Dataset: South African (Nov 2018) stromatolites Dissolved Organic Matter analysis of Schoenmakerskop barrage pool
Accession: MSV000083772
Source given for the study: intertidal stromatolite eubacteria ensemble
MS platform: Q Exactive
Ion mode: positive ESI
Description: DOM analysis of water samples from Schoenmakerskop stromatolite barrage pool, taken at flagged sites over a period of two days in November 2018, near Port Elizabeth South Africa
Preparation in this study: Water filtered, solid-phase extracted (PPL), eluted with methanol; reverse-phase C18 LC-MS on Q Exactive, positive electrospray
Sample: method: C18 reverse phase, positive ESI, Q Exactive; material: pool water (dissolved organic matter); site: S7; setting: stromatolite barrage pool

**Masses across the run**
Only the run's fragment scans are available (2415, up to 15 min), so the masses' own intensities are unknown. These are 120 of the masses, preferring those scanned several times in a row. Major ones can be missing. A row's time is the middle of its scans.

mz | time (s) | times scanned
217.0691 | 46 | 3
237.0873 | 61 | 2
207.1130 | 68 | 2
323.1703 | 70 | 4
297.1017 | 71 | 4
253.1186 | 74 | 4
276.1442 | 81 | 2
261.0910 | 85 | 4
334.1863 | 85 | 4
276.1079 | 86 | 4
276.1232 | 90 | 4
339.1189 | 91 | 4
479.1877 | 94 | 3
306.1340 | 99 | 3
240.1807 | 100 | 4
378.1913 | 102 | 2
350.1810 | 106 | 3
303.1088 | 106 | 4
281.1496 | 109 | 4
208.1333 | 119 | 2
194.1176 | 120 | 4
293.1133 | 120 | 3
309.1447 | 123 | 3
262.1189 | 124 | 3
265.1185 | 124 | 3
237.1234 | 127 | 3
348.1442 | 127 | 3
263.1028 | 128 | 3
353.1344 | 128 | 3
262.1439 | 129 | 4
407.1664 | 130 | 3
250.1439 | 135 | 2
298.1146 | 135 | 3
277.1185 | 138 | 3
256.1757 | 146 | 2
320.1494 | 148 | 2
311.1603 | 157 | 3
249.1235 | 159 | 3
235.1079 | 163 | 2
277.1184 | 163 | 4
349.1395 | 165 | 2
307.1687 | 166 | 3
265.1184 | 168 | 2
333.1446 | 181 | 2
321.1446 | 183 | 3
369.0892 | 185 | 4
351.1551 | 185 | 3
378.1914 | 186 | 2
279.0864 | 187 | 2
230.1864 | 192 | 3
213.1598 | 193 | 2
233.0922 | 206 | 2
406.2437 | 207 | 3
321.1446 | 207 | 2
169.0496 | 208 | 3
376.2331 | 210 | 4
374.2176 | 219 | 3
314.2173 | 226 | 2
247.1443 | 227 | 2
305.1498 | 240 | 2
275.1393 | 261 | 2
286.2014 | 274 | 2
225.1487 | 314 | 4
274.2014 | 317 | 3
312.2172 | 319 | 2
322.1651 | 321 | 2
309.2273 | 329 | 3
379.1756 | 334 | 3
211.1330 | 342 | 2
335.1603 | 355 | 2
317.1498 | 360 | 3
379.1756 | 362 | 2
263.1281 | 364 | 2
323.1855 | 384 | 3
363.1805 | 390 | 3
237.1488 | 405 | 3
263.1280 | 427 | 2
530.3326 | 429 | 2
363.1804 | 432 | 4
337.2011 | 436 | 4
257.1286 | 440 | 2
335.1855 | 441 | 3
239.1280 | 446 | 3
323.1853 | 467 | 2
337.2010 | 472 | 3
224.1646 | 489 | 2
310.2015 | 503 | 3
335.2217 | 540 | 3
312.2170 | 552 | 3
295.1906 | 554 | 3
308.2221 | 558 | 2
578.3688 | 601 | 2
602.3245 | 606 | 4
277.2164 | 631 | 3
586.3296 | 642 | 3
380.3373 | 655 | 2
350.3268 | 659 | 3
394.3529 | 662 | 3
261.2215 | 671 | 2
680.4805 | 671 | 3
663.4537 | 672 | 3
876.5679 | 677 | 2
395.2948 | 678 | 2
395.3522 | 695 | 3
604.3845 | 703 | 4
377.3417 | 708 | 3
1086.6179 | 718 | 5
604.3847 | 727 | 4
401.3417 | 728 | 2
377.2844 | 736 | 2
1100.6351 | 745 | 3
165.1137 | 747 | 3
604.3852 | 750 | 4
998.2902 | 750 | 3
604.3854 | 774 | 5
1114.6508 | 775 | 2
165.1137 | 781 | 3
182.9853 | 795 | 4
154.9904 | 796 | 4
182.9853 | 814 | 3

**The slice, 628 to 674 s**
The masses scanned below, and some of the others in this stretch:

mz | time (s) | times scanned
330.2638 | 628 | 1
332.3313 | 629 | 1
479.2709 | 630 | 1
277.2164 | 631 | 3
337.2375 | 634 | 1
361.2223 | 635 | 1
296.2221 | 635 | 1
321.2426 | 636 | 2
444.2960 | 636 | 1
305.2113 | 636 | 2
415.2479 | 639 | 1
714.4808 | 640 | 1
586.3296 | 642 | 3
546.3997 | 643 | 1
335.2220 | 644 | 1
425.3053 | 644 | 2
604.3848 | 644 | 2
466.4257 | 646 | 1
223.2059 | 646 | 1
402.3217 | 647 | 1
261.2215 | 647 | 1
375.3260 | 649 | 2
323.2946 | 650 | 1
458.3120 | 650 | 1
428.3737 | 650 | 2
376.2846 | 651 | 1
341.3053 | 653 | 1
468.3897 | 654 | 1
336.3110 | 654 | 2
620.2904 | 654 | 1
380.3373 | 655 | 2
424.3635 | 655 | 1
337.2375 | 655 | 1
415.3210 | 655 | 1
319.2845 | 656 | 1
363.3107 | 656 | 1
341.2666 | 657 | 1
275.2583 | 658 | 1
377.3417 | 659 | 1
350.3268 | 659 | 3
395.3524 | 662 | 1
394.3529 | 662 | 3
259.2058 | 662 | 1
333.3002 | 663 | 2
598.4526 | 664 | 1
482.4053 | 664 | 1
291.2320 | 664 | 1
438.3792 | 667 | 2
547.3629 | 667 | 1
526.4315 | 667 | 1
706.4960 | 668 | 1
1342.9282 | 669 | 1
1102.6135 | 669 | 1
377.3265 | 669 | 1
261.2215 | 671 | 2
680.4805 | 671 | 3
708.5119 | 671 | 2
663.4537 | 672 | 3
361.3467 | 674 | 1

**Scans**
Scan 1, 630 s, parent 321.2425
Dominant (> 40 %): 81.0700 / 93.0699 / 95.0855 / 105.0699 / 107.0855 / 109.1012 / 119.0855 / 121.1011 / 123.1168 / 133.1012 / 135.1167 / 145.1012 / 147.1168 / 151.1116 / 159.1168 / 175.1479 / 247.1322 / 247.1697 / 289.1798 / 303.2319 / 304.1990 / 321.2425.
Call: Ion C20H33O3+, likely [M+H]+ of C20H32O3; structure open.
Candidates for C20H32O3 [M+H]+, with the chance of each:
- 6-Oxocativic acid, CC1=CC(=O)C2C(C)(C)CCCC2(C)C1CCC(C)CC(=O)O (20%)
- Isocupressic acid, C=C1CCC2C(C)(C(=O)O)CCCC2(C)C1CCC(C)=CCO (6%)
- CC1(O)CC23CCC4C(C)(C(=O)O)CCCC4(C)C2CCC1C3 (4%)
- something else (70%)
Peak formulas, by exact mass:
- 321.2425 C20H33O3+ (precursor)
- 303.2319 C20H31O2+ loss of H2O
- 247.1697 C16H23O2+ loss of C4H10O
- 175.1479 C13H19+
- 159.1168 C12H15+
- 151.1116 C10H15O+
- 147.1168 C11H15+
- 135.1167 C10H15+
- 123.1168 C9H15+
- 119.0855 C9H11+
- 109.1012 C8H13+
- 107.0855 C8H11+
- 105.0699 C8H9+
- 95.0855 C7H11+
- 93.0699 C7H9+
- 81.0700 C6H9+

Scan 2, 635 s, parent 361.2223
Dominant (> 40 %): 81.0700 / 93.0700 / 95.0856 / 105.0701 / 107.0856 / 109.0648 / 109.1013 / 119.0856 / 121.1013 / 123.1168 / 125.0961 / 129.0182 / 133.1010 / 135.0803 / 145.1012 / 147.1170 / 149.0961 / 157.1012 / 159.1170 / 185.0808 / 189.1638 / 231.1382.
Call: Ion C18H33O7+, likely [M+H]+ of C18H32O7; structure open. This scan alone may not settle the call.
Peak formulas, by exact mass:
- 231.1382 C15H19O2+
- 189.1638 C14H21+
- 185.0808 C9H13O4+
- 159.1170 C12H15+
- 157.1012 C12H13+
- 149.0961 C10H13O+
- 147.1170 C11H15+
- 129.0182 C5H5O4+
- 125.0961 C8H13O+
- 123.1168 C9H15+
- 119.0856 C9H11+
- 109.1013 C8H13+
- 109.0648 C7H9O+
- 107.0856 C8H11+
- 105.0701 C8H9+
- 95.0856 C7H11+
- 93.0700 C7H9+
- 81.0700 C6H9+

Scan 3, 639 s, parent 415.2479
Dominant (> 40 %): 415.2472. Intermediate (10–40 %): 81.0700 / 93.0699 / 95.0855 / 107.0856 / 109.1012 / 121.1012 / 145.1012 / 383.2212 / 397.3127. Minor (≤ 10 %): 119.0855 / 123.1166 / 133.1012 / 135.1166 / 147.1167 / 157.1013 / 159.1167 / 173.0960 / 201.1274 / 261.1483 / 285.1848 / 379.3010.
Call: Best ion formula, uncertain: C25H35O5+.
Peak formulas, by exact mass:
- 415.2472 C25H35O5+ (precursor)
- 383.2212 C24H31O4+ loss of CH4O
- 285.1848 C19H25O2+
- 261.1483 C16H21O3+
- 201.1274 C14H17O+
- 173.0960 C12H13O+
- 159.1167 C12H15+
- 157.1013 C12H13+
- 147.1167 C11H15+
- 135.1166 C10H15+
- 123.1166 C9H15+
- 119.0855 C9H11+
- 109.1012 C8H13+
- 107.0856 C8H11+
- 95.0855 C7H11+
- 93.0699 C7H9+
- 81.0700 C6H9+

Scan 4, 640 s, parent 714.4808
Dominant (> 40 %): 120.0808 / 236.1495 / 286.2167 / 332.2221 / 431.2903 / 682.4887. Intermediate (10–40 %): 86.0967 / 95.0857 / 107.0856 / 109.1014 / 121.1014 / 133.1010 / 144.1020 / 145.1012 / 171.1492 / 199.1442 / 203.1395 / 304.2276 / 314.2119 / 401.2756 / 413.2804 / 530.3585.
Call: Fragments with one fitting formula: 171.1492 C9H19N2O+, 144.1020 C7H14NO2+, 120.0808 C8H10N+, 109.1014 C8H13+, 107.0856 C8H11+, 95.0857 C7H11+, 86.0967 C5H12N+. Possible markers: 120.0808 (phenylalanine immonium), 86.0967 (leucine or isoleucine immonium). Ranked ion formulas (unconfirmed): C39H64N5O7+, score 0.14. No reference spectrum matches.

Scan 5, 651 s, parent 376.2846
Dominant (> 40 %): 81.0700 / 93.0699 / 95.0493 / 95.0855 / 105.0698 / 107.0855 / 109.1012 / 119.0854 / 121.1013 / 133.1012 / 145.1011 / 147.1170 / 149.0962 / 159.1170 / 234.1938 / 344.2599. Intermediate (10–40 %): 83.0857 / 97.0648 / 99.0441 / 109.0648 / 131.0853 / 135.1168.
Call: Ion C23H38NO3+, likely [M+NH4]+ of C23H34O3; structure open.
Peak formulas, by exact mass:
- 159.1170 C12H15+
- 149.0962 C10H13O+
- 147.1170 C11H15+
- 135.1168 C10H15+
- 131.0853 C10H11+
- 119.0854 C9H11+
- 109.1012 C8H13+
- 109.0648 C7H9O+
- 107.0855 C8H11+
- 105.0698 C8H9+
- 99.0441 C5H7O2+
- 97.0648 C6H9O+
- 95.0855 C7H11+
- 95.0493 C6H7O+
- 93.0699 C7H9+
- 83.0857 C6H11+
- 81.0700 C6H9+

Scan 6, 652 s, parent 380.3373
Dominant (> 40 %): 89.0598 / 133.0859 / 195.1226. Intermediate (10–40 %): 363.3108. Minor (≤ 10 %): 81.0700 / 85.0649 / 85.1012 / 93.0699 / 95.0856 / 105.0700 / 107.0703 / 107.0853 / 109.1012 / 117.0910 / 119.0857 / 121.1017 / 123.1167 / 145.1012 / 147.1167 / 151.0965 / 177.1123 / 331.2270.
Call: Likely 3,6,9,12-Tetraoxatetracosan-1-ol, CCCCCCCCCCCCOCCOCCOCCOCCO or a close isomer (C20H42O5, [M+NH4]+). Likely class: Organooxygen compounds.
Peak formulas, by exact mass:
- 363.3108 C20H43O5+ loss of NH3
- 195.1226 C8H19O5+
- 151.0965 C6H15O4+
- 147.1167 C11H15+
- 123.1167 C9H15+
- 119.0857 C9H11+
- 117.0910 C6H13O2+
- 109.1012 C8H13+
- 107.0853 C8H11+
- 107.0703 C4H11O3+
- 95.0856 C7H11+
- 85.1012 C6H13+
- 81.0700 C6H9+

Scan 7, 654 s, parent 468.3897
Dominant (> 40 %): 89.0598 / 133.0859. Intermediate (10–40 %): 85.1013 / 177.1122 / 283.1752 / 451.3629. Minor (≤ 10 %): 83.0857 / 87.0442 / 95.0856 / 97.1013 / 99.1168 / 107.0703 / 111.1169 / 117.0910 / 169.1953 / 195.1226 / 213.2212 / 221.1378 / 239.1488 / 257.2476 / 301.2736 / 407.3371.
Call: Ion C24H54NO7+, likely [M+NH4]+ of C24H50O7; structure open. Likely class: Organooxygen compounds.
Candidates for C24H50O7 [M+NH4]+, with the chance of each:
- Hexaethylene glycol monododecyl ether, CCCCCCCCCCCCOCCOCCOCCOCCOCCOCCO (23%)
- CCCCCCCCCCC(C)OCCOCCOCCOCCOCCOCCO (in silico) (5%)
- something else (72%)
Peak formulas, by exact mass:
- 451.3629 C24H51O7+ loss of NH3
- 283.1752 C12H27O7+
- 257.2476 C16H33O2+
- 97.1013 C7H13+
- 85.1013 C6H13+

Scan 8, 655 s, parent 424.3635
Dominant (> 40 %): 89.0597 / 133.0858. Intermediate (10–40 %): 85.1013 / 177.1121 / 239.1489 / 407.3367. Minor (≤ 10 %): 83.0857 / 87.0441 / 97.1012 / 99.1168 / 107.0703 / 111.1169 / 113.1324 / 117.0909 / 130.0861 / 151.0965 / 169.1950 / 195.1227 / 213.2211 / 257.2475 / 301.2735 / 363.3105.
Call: [M+NH4]+ of C22H46O6; a weak lead is Laureth-5, CCCCCCCCCCCCOCCOCCOCCOCCOCCO or something close to it.
Peak formulas, by exact mass:
- 407.3367 C22H47O6+ loss of NH3
- 239.1489 C10H23O6+
- 151.0965 C6H15O4+
- 97.1012 C7H13+
- 85.1013 C6H13+

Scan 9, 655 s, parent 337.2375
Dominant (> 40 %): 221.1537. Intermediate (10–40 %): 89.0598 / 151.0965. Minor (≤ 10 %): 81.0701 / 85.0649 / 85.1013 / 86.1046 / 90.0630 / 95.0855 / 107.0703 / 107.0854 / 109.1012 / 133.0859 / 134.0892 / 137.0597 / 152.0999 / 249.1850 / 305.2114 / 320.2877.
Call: Ion C20H33O4+, likely [M+H]+ of C20H32O4; structure open.
Peak formulas, by exact mass:
- 221.1537 C14H21O2+
- 151.0965 C6H15O4+
- 85.1013 C6H13+

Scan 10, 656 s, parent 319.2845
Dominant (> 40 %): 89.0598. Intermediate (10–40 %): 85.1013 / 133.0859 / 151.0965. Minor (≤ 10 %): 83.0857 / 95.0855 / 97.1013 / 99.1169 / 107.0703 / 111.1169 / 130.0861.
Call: C18H38O4, seen as [M+H]+. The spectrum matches Triethylene Glycol Monododecyl Ether, C(CCCCCCCC)CCCOCCOCCOCCO (MSI level 2). Branching and double-bond position are not determined by this spectrum.
Peak formulas, by exact mass:
- 151.0965 C6H15O4+
- 111.1169 C8H15+
- 107.0703 C4H11O3+
- 99.1169 C7H15+
- 97.1013 C7H13+
- 85.1013 C6H13+

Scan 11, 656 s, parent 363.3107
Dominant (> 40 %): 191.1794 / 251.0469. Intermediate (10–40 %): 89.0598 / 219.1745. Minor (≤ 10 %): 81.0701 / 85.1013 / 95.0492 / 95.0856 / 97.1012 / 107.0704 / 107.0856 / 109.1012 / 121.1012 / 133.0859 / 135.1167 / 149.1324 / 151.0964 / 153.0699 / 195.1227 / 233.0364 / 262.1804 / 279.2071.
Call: Appears at about the same time as scan 6, and together they fit one molecule, C20H42O5, as [M+NH4]+ there and [M+H]+ here. So this ion is probably C20H43O5+.

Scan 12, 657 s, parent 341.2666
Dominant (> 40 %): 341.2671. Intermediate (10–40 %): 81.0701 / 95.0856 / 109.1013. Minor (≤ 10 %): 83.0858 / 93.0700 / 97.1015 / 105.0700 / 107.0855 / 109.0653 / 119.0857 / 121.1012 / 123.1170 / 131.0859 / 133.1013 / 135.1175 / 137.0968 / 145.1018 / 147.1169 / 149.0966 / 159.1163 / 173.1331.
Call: Appears at about the same time as scan 10, and the two masses fit one molecule, C18H38O4, as [M+H]+ there and [M+Na]+ here. [M+Na]+ of C18H38O4; a weak lead is Triethylene Glycol Monododecyl Ether, CCCCCCCCCCCCOCCOCCOCCO or something close to it. Likely class: Organooxygen compounds. Another ion of the same compound would help confirm this.
Peak formulas, by exact mass:
- 341.2671 C18H38NaO4+ (precursor)
- 147.1169 C11H15+
- 137.0968 C9H13O+
- 135.1175 C10H15+
- 123.1170 C9H15+
- 119.0857 C9H11+
- 109.1013 C8H13+
- 109.0653 C7H9O+
- 107.0855 C8H11+
- 105.0700 C8H9+
- 97.1015 C7H13+
- 95.0856 C7H11+
- 93.0700 C7H9+
- 83.0858 C6H11+
- 81.0701 C6H9+

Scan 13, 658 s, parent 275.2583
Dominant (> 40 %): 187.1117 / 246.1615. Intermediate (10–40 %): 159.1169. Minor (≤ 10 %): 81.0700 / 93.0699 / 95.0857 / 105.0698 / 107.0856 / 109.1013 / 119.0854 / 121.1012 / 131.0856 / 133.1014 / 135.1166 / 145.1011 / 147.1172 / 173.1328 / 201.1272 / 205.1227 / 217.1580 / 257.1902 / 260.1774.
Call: Ion formula C16H35O3+; adduct and structure open. This scan alone may not settle the call.

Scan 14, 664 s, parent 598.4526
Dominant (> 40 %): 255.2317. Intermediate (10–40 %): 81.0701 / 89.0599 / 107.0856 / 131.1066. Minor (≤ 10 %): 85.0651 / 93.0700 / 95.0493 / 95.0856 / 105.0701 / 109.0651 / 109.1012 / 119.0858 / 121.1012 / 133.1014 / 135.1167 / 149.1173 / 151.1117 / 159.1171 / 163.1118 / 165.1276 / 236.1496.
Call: Ion C30H64NO10+, likely [M+NH4]+ of C30H60O10; structure open. This scan alone may not settle the call.
Candidates for C30H60O10 [M+NH4]+, with the chance of each:
- CCCCCCCCCCCCCC(=O)OCCOCCOCCOCCOCCOCCOCCOCCO (24%)
- something else (76%)
Peak formulas, by exact mass:
- 255.2317 C16H31O2+
- 236.1496 C10H22NO5+
- 165.1276 C11H17O+
- 163.1118 C11H15O+
- 159.1171 C12H15+
- 151.1117 C10H15O+
- 149.1173 C7H17O3+
- 135.1167 C10H15+
- 131.1066 C7H15O2+
- 119.0858 C9H11+
- 109.1012 C8H13+
- 109.0651 C7H9O+
- 107.0856 C8H11+
- 105.0701 C8H9+
- 95.0856 C7H11+
- 95.0493 C6H7O+
- 93.0700 C7H9+
- 89.0599 C4H9O2+
- 85.0651 C5H9O+
- 81.0701 C6H9+

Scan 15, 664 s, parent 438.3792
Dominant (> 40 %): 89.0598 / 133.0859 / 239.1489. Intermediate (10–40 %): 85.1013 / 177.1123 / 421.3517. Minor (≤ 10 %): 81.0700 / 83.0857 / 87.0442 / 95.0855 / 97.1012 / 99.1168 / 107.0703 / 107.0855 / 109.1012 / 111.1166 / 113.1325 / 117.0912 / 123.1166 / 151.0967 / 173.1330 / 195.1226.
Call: Ion C23H52NO6+, likely [M+NH4]+ of C23H48O6; structure open. Likely class: Organooxygen compounds.
Peak formulas, by exact mass:
- 421.3517 C23H49O6+ loss of NH3
- 239.1489 C10H23O6+
- 195.1226 C8H19O5+
- 151.0967 C6H15O4+
- 117.0912 C6H13O2+
- 85.1013 C6H13+

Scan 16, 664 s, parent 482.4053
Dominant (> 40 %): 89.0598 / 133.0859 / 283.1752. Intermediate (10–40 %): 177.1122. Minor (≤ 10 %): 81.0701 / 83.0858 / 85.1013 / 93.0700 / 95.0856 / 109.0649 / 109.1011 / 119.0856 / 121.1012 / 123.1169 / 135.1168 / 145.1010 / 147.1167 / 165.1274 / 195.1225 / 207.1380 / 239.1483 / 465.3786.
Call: Ion C25H56NO7+, likely [M+NH4]+ of C25H52O7; structure open. Likely class: Organooxygen compounds.
Candidates for C25H52O7 [M+NH4]+, with the chance of each:
- CCCCCCCCCCCCCOCCOCCOCCOCCOCCOCCO (28%)
- CCCCCCCCCCCC(C)OCCOCCOCCOCCOCCOCCO (in silico) (6%)
- something else (66%)
Peak formulas, by exact mass:
- 465.3786 C25H53O7+ loss of NH3
- 283.1752 C12H27O7+
- 239.1483 C10H23O6+
- 195.1225 C8H19O5+
- 119.0856 C9H11+
- 109.1011 C8H13+
- 95.0856 C7H11+
- 93.0700 C7H9+
- 85.1013 C6H13+
- 83.0858 C6H11+
- 81.0701 C6H9+

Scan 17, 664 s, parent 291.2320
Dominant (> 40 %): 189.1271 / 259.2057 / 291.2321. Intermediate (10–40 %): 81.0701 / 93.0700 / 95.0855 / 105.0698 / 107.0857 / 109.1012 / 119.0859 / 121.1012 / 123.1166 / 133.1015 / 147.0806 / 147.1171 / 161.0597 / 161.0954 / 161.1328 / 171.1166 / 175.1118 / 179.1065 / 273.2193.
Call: Ion formula C19H31O2+; adduct and structure open.
Peak formulas, by exact mass:
- 291.2321 C19H31O2+ (precursor)
- 259.2057 C18H27O+ loss of CH4O
- 189.1271 C13H17O+
- 179.1065 C11H15O2+
- 175.1118 C12H15O+
- 161.1328 C12H17+
- 161.0954 C11H13O+
- 147.1171 C11H15+
- 147.0806 C10H11O+
- 123.1166 C9H15+
- 119.0859 C9H11+
- 109.1012 C8H13+
- 107.0857 C8H11+
- 105.0698 C8H9+
- 95.0855 C7H11+
- 93.0700 C7H9+
- 81.0701 C6H9+

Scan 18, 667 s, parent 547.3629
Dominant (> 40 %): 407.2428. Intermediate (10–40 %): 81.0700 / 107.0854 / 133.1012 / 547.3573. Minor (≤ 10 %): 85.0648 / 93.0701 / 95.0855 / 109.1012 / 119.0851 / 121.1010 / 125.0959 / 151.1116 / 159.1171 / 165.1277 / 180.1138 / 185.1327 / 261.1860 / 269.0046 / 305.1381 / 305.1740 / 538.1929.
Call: Best ion formula, uncertain: C27H56KO8+. Another ion of the same compound would help confirm this.

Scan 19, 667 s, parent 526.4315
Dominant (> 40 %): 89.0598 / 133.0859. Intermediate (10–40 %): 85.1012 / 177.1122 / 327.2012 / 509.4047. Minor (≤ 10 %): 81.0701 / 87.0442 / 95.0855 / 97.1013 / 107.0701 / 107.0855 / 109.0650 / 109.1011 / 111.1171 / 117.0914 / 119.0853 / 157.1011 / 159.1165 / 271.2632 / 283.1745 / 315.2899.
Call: Ion C27H60NO8+, likely [M+NH4]+ of C27H56O8; structure open. Likely class: Organooxygen compounds.
Candidates for C27H56O8 [M+NH4]+, with the chance of each:
- CCCCCCCCCCCCCOCCOCCOCCOCCOCCOCCOCCO (19%)
- CCCCCCCCCCCC(C)OCCOCCOCCOCCOCCOCCOCCO (in silico) (10%)
- something else (71%)
Peak formulas, by exact mass:
- 509.4047 C27H57O8+ loss of NH3
- 327.2012 C14H31O8+
- 271.2632 C17H35O2+
- 117.0914 C6H13O2+
- 107.0855 C8H11+
- 97.1013 C7H13+
- 85.1012 C6H13+

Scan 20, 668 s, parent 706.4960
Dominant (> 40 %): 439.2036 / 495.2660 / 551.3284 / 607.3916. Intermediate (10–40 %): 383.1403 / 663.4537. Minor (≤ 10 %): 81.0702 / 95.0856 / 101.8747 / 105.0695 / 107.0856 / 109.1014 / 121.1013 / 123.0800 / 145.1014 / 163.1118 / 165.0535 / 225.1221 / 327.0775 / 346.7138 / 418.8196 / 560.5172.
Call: Ranked ion formulas (unconfirmed): C44H69NO4P+, score 0.08. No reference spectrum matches.

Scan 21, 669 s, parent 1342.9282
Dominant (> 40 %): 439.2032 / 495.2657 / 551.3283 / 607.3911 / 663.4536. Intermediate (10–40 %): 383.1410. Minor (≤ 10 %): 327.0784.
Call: Best ion formula, uncertain: C84H130NO8P2+. Another ion of the same compound would help confirm this. Much of the strong signal is not assigned to this ion.

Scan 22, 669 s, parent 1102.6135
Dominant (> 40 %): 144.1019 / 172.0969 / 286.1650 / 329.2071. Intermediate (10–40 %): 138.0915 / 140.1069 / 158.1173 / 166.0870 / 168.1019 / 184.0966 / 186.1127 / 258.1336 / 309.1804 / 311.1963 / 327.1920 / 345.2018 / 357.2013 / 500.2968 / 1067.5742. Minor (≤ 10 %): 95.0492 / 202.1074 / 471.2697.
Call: Losses from the precursor: H2O + NH3 to 1067.5742. Fragments with one fitting formula: 172.0969 C8H14NO3+, 168.1019 C9H14NO2+, 158.1173 C8H16NO2+, 144.1019 C7H14NO2+, 140.1069 C8H14NO+, 138.0915 C8H12NO+, 95.0492 C6H7O+. No confident formula. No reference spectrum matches.

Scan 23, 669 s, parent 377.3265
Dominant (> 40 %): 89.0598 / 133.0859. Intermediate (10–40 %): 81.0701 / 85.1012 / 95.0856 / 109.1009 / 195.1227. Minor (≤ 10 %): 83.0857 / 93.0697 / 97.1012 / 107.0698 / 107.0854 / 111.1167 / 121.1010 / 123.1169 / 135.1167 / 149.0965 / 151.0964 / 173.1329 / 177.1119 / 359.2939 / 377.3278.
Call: [M+H]+ of C21H44O5; a weak lead is 2-[2-[2-(2-tridecoxyethoxy)ethoxy]ethoxy]ethanol, CCCCCCCCCCCCCOCCOCCOCCOCCO or something close to it. Likely class: Organooxygen compounds.
Peak formulas, by exact mass:
- 377.3278 C21H45O5+ (precursor)
- 195.1227 C8H19O5+
- 173.1329 C13H17+
- 151.0964 C6H15O4+
- 149.0965 C10H13O+
- 135.1167 C10H15+
- 123.1169 C9H15+
- 111.1167 C8H15+
- 109.1009 C8H13+
- 107.0854 C8H11+
- 107.0698 C4H11O3+
- 97.1012 C7H13+
- 95.0856 C7H11+
- 93.0697 C7H9+
- 85.1012 C6H13+
- 83.0857 C6H11+
- 81.0701 C6H9+

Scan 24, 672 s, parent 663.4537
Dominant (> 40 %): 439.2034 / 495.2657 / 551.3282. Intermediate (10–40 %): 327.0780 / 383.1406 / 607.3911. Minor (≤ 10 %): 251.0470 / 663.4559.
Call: Tris(2,4-di-tert-butylphenyl)phosphate, C42H63O4P, [M+H]+, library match (level 2). SMILES CC(C)(C)c1ccc(OP(=O)(Oc2ccc(C(C)(C)C)cc2C(C)(C)C)Oc2ccc(C(C)(C)C)cc2C(C)(C)C)c(C(C)(C)C)c1 No standard was run, so an isomer is possible.
Peak formulas, by exact mass:
- 663.4559 C42H64O4P+ (precursor)
- 607.3911 C38H56O4P+ loss of C4H8
- 551.3282 C34H48O4P+
- 495.2657 C30H40O4P+
- 439.2034 C26H32O4P+
- 383.1406 C22H24O4P+

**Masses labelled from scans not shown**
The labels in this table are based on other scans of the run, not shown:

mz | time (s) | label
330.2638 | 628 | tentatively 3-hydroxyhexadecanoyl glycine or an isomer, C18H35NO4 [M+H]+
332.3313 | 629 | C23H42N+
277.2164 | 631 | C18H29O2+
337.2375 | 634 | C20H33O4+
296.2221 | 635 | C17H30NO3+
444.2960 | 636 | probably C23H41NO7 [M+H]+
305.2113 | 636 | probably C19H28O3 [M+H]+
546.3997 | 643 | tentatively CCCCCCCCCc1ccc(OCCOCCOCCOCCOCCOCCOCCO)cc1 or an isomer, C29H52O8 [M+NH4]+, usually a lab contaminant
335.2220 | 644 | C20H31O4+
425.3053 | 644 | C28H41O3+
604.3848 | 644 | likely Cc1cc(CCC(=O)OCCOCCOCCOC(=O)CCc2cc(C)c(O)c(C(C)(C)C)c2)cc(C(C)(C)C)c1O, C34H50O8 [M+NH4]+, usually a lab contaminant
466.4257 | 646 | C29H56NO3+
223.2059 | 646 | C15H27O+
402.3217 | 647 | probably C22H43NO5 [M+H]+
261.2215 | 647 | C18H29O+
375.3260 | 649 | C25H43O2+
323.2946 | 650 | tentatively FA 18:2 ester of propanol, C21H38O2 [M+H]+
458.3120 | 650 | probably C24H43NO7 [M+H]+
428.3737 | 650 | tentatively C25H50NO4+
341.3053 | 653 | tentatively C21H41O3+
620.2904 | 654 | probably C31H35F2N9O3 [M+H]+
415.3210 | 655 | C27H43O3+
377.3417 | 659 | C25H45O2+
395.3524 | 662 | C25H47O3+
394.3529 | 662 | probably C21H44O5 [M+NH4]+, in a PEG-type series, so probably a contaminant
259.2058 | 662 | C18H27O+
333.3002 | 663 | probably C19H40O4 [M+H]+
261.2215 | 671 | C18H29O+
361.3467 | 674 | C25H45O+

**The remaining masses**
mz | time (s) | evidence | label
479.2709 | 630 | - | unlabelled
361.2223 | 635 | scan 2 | probably C18H32O7 [M+H]+
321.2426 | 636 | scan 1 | probably C20H32O3 [M+H]+
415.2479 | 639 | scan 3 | tentatively C25H35O5+
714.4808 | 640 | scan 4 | unlabelled
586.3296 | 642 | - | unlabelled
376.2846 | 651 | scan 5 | probably C23H34O3 [M+NH4]+
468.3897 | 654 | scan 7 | probably C24H50O7 [M+NH4]+
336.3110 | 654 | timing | probably [M+NH4]+ of the molecule that gives 319.2845 (putatively Triethylene Glycol Monododecyl Ether or an isomer), usually a lab contaminant
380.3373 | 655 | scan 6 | likely 3,6,9,12-Tetraoxatetracosan-1-ol or an isomer, C20H42O5 [M+NH4]+, usually a lab contaminant
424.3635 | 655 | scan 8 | tentatively Laureth-5 or an isomer, C22H46O6 [M+NH4]+, usually a lab contaminant
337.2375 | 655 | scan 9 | probably C20H32O4 [M+H]+
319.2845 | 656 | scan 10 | putatively Triethylene Glycol Monododecyl Ether or an isomer, C18H38O4 [M+H]+, usually a lab contaminant
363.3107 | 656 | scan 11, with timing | probably [M+H]+ of the molecule that gives 380.3373 (likely 3,6,9,12-Tetraoxatetracosan-1-ol or an isomer), usually a lab contaminant
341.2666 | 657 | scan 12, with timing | probably [M+Na]+ of the molecule that gives 319.2845 (putatively Triethylene Glycol Monododecyl Ether or an isomer), usually a lab contaminant
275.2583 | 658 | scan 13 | probably C16H35O3+
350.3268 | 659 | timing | probably [M+NH4]+ of the molecule that gives 333.3002 (C19H40O4)
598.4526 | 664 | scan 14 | probably C30H60O10 [M+NH4]+
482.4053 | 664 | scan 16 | probably C25H52O7 [M+NH4]+, in a PEG-type series, so probably a contaminant
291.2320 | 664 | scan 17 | C19H31O2+
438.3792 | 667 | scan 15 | probably C23H48O6 [M+NH4]+, in a PEG-type series, so probably a contaminant
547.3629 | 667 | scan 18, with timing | probably [M+K]+ of the molecule that gives 526.4315 (C27H56O8), in a PEG-type series, so probably a contaminant
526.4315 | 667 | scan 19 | probably C27H56O8 [M+NH4]+, in a PEG-type series, so probably a contaminant
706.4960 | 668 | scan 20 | unlabelled
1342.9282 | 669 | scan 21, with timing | probably [2M+NH4]+ of the molecule that gives 663.4537 (putatively Tris(2,4-di-tert-butylphenyl)phosphate), usually a lab contaminant
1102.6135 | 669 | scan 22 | unlabelled
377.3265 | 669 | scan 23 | tentatively 2-[2-[2-(2-tridecoxyethoxy)ethoxy]ethoxy]ethanol or an isomer, C21H44O5 [M+H]+, usually a lab contaminant
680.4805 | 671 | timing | probably [M+NH4]+ of the molecule that gives 663.4537 (putatively Tris(2,4-di-tert-butylphenyl)phosphate), usually a lab contaminant
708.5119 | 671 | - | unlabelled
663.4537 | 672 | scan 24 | putatively Tris(2,4-di-tert-butylphenyl)phosphate, C42H63O4P [M+H]+, usually a lab contaminant

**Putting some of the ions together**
- At 655 s, 2 masses probably come from one molecule, likely 3,6,9,12-Tetraoxatetracosan-1-ol or an isomer (C20H42O5), usually a lab contaminant: 380.3373 [M+NH4]+ and 363.3107 [M+H]+.
- At 656 s, 3 masses probably come from one molecule, putatively Triethylene Glycol Monododecyl Ether or an isomer (C18H38O4), usually a lab contaminant: 319.2845 [M+H]+, 341.2666 [M+Na]+ and 336.3110 [M+NH4]+.
- At 663 s, 2 masses probably come from one molecule, C19H40O4: 333.3002 [M+H]+ and 350.3268 [M+NH4]+.
- At 667 s, 2 masses probably come from one molecule, C27H56O8, in a PEG-type series, so probably a contaminant: 526.4315 [M+NH4]+ and 547.3629 [M+K]+.
- At 672 s, 3 masses probably come from one molecule, putatively Tris(2,4-di-tert-butylphenyl)phosphate (C42H63O4P), usually a lab contaminant: 663.4537 [M+H]+, 680.4805 [M+NH4]+ and 1342.9282 [2M+NH4]+.